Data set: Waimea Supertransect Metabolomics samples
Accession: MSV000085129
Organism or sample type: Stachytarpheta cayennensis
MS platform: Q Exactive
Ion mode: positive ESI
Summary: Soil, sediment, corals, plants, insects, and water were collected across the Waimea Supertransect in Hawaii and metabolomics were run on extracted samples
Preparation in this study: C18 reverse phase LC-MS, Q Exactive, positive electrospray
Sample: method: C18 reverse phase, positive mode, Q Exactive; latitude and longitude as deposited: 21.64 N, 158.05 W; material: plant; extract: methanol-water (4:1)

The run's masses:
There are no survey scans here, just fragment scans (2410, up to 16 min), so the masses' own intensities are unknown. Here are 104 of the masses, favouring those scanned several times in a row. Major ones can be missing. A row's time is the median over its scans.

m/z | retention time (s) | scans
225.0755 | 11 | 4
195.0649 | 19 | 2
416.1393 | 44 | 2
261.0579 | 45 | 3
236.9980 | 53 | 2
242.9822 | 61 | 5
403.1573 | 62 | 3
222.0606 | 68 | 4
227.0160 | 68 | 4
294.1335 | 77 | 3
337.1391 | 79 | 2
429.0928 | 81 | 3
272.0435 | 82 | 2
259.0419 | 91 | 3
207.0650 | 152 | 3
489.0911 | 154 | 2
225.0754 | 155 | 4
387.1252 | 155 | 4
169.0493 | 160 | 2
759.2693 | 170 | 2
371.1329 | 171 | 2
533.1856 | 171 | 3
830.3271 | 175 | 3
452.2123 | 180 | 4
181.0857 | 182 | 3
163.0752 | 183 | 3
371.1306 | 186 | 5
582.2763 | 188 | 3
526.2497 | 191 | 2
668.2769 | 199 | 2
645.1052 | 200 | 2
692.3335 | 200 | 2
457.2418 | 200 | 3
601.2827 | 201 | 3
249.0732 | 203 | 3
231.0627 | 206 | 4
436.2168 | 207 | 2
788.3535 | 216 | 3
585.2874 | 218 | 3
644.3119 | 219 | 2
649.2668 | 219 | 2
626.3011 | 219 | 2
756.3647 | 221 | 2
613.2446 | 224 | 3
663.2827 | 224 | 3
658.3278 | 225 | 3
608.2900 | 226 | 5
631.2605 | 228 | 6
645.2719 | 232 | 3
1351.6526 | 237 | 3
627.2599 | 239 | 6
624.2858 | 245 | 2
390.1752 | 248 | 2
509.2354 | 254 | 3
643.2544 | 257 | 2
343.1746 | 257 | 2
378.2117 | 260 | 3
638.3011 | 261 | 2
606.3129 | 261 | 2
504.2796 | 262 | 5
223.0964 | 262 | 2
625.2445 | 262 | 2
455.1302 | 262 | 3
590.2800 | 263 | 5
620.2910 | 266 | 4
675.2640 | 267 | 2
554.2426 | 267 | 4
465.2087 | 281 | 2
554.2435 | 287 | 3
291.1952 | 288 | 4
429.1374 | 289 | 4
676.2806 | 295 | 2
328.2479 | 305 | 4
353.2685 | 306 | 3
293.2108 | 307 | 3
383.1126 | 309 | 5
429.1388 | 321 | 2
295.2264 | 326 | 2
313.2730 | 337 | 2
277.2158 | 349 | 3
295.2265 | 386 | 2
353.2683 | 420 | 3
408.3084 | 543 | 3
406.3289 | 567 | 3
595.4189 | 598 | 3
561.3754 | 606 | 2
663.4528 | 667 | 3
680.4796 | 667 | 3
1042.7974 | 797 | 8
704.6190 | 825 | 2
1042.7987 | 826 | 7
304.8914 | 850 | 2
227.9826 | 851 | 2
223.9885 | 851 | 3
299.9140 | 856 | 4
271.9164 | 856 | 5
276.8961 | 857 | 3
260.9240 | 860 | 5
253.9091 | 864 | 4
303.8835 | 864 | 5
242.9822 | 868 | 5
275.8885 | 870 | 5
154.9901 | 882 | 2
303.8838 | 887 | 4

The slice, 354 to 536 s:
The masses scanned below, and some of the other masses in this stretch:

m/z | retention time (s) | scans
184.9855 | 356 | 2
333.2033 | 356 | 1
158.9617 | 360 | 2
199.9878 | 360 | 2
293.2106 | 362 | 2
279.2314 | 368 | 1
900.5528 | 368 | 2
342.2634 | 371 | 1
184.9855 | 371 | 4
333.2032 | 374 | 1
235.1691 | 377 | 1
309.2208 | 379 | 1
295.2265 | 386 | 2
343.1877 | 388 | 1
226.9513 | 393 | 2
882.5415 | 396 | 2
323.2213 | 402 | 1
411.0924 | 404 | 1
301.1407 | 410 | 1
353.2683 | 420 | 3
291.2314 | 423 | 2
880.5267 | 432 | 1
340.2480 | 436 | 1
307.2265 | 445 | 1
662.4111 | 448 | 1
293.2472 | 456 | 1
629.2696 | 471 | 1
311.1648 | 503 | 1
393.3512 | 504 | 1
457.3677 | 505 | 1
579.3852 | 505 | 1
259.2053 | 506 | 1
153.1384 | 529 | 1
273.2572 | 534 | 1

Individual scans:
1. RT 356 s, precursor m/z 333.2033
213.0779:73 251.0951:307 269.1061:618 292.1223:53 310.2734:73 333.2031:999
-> Composition C18H30NaO4+; not identified further. Another ion of the same compound would help confirm this.

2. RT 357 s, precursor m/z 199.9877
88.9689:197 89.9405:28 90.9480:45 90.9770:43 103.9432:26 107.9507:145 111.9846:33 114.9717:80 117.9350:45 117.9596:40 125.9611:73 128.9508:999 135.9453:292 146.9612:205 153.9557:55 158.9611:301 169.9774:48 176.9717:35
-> Reads as inorganic or metal-containing ion.

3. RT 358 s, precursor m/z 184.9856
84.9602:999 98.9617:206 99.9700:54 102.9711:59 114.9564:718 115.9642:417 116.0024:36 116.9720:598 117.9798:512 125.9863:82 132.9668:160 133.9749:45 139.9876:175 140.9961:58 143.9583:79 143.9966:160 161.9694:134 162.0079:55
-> Reads as inorganic or metal-containing ion.

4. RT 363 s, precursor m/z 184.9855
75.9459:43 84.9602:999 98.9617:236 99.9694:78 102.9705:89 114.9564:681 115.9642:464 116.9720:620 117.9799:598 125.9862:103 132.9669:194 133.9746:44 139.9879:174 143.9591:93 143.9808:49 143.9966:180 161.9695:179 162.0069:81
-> Reads as inorganic or metal-containing ion.

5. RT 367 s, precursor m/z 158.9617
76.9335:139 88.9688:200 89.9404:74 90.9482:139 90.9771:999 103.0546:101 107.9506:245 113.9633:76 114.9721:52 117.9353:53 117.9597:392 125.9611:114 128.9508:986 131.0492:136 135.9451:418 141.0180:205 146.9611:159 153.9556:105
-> Reads as salt cluster ion.

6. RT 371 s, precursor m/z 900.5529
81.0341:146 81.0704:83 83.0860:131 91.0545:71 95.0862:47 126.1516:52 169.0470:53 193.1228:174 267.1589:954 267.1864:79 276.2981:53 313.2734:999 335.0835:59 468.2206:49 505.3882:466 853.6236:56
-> Fragments with one fitting formula: 91.0545 C7H7+, 83.0860 C6H11+, 81.0704 C6H9+.

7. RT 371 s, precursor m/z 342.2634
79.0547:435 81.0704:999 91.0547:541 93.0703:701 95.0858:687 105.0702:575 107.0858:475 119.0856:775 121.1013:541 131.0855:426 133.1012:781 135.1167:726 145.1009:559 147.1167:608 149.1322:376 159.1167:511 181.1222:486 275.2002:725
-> Composition C19H36NO4+; not identified further.
Assigned peaks:
m/z 275.2002 C18H27O2+
m/z 181.1222 C11H17O2+ (loss of C8H19NO2)
m/z 159.1167 C12H15+
m/z 149.1322 C11H17+ (loss of C8H19NO4)
m/z 147.1167 C11H15+
m/z 145.1009 C11H13+
m/z 135.1167 C10H15+
m/z 133.1012 C10H13+
m/z 131.0855 C10H11+
m/z 121.1013 C9H13+
m/z 119.0856 C9H11+
m/z 107.0858 C8H11+
m/z 105.0702 C8H9+
m/z 95.0858 C7H11+
m/z 93.0703 C7H9+
m/z 91.0547 C7H7+
m/z 81.0704 C6H9+
m/z 79.0547 C6H7+

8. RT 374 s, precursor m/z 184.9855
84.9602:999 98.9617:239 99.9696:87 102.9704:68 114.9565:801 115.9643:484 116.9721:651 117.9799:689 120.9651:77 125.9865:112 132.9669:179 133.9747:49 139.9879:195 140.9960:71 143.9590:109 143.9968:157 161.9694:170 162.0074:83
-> Reads as inorganic or metal-containing ion.

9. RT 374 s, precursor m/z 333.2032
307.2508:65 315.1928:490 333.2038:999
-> Ion C18H30NaO4+, likely [M+Na]+ of C18H30O4; structure open. Another ion of the same compound would help confirm this.
Assigned peaks:
m/z 333.2038 C18H30NaO4+ precursor
m/z 315.1928 C18H28NaO3+ (loss of H2O)

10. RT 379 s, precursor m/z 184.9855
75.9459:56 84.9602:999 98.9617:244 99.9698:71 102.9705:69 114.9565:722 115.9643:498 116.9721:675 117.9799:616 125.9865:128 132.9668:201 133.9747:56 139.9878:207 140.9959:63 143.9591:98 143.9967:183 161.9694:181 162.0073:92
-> Reads as inorganic or metal-containing ion.

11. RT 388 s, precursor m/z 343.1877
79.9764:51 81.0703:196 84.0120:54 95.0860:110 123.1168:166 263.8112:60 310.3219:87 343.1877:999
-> Best ion formula, uncertain: C19H28NaO4+.
Assigned peaks:
m/z 343.1877 C19H28NaO4+ precursor
m/z 123.1168 C9H15+
m/z 95.0860 C7H11+
m/z 81.0703 C6H9+

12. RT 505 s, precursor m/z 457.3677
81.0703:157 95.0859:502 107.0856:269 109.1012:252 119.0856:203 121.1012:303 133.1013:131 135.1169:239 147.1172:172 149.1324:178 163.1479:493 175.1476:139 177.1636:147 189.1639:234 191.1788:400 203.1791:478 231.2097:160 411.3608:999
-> Ion C30H49O3+, likely [M+H]+ of C30H48O3; structure open. Likely class: Prenol lipids.
Assigned peaks:
m/z 203.1791 C15H23+
m/z 191.1788 C14H23+
m/z 189.1639 C14H21+
m/z 177.1636 C13H21+
m/z 175.1476 C13H19+
m/z 163.1479 C12H19+
m/z 149.1324 C11H17+
m/z 147.1172 C11H15+
m/z 135.1169 C10H15+
m/z 133.1013 C10H13+
m/z 121.1012 C9H13+
m/z 119.0856 C9H11+
m/z 109.1012 C8H13+
m/z 107.0856 C8H11+
m/z 95.0859 C7H11+
m/z 81.0703 C6H9+

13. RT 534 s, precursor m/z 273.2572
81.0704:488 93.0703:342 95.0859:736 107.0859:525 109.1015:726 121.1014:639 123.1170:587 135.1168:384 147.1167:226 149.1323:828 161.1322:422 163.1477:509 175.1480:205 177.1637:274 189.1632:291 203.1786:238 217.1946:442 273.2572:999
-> Composition C20H33+; not identified further.
Assigned peaks:
m/z 273.2572 C20H33+ precursor
m/z 217.1946 C16H25+ (loss of C4H8)
m/z 203.1786 C15H23+ (loss of C5H10)
m/z 189.1632 C14H21+ (loss of C6H12)
m/z 177.1637 C13H21+ (loss of C7H12)
m/z 175.1480 C13H19+ (loss of C7H14)
m/z 163.1477 C12H19+ (loss of C8H14)
m/z 161.1322 C12H17+ (loss of C8H16)
m/z 149.1323 C11H17+ (loss of C9H16)
m/z 147.1167 C11H15+ (loss of C9H18)
m/z 135.1168 C10H15+ (loss of C10H18)
m/z 123.1170 C9H15+ (loss of C11H18)
m/z 121.1014 C9H13+ (loss of C11H20)
m/z 109.1015 C8H13+ (loss of C12H20)
m/z 107.0859 C8H11+ (loss of C12H22)
m/z 95.0859 C7H11+ (loss of C13H22)
m/z 93.0703 C7H9+ (loss of C13H24)
m/z 81.0704 C6H9+ (loss of C14H24)

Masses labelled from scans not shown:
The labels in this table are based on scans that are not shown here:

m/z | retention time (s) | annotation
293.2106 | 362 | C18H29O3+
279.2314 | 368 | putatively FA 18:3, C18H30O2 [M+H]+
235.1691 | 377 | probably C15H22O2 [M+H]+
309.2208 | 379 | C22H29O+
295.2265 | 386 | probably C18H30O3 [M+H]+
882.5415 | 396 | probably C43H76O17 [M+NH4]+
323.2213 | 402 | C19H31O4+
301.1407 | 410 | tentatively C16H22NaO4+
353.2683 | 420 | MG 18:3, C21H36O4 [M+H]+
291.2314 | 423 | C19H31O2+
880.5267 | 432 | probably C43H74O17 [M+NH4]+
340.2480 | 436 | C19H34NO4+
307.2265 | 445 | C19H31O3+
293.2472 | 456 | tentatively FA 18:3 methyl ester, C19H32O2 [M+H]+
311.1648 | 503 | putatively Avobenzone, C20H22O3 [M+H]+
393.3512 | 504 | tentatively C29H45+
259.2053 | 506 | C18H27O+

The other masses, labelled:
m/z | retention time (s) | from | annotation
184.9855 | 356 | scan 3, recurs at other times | probably an inorganic or metal-containing ion (perhaps background, or a peak's tail)
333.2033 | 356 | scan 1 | probably C18H30NaO4+
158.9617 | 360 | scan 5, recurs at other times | probably a salt cluster ion (perhaps background, or a peak's tail)
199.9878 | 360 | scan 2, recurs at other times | probably an inorganic or metal-containing ion (perhaps background, or a peak's tail)
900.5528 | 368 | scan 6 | not assigned
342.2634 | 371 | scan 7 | C19H36NO4+
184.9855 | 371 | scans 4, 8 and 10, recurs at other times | probably an inorganic or metal-containing ion (perhaps background, or a peak's tail)
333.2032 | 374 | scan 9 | probably C18H30O4 [M+Na]+
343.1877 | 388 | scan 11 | tentatively C19H28NaO4+
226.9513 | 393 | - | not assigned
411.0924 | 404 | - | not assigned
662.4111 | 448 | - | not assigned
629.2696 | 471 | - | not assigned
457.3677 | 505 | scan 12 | probably C30H48O3 [M+H]+
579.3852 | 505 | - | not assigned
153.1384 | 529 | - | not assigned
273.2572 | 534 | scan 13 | C20H33+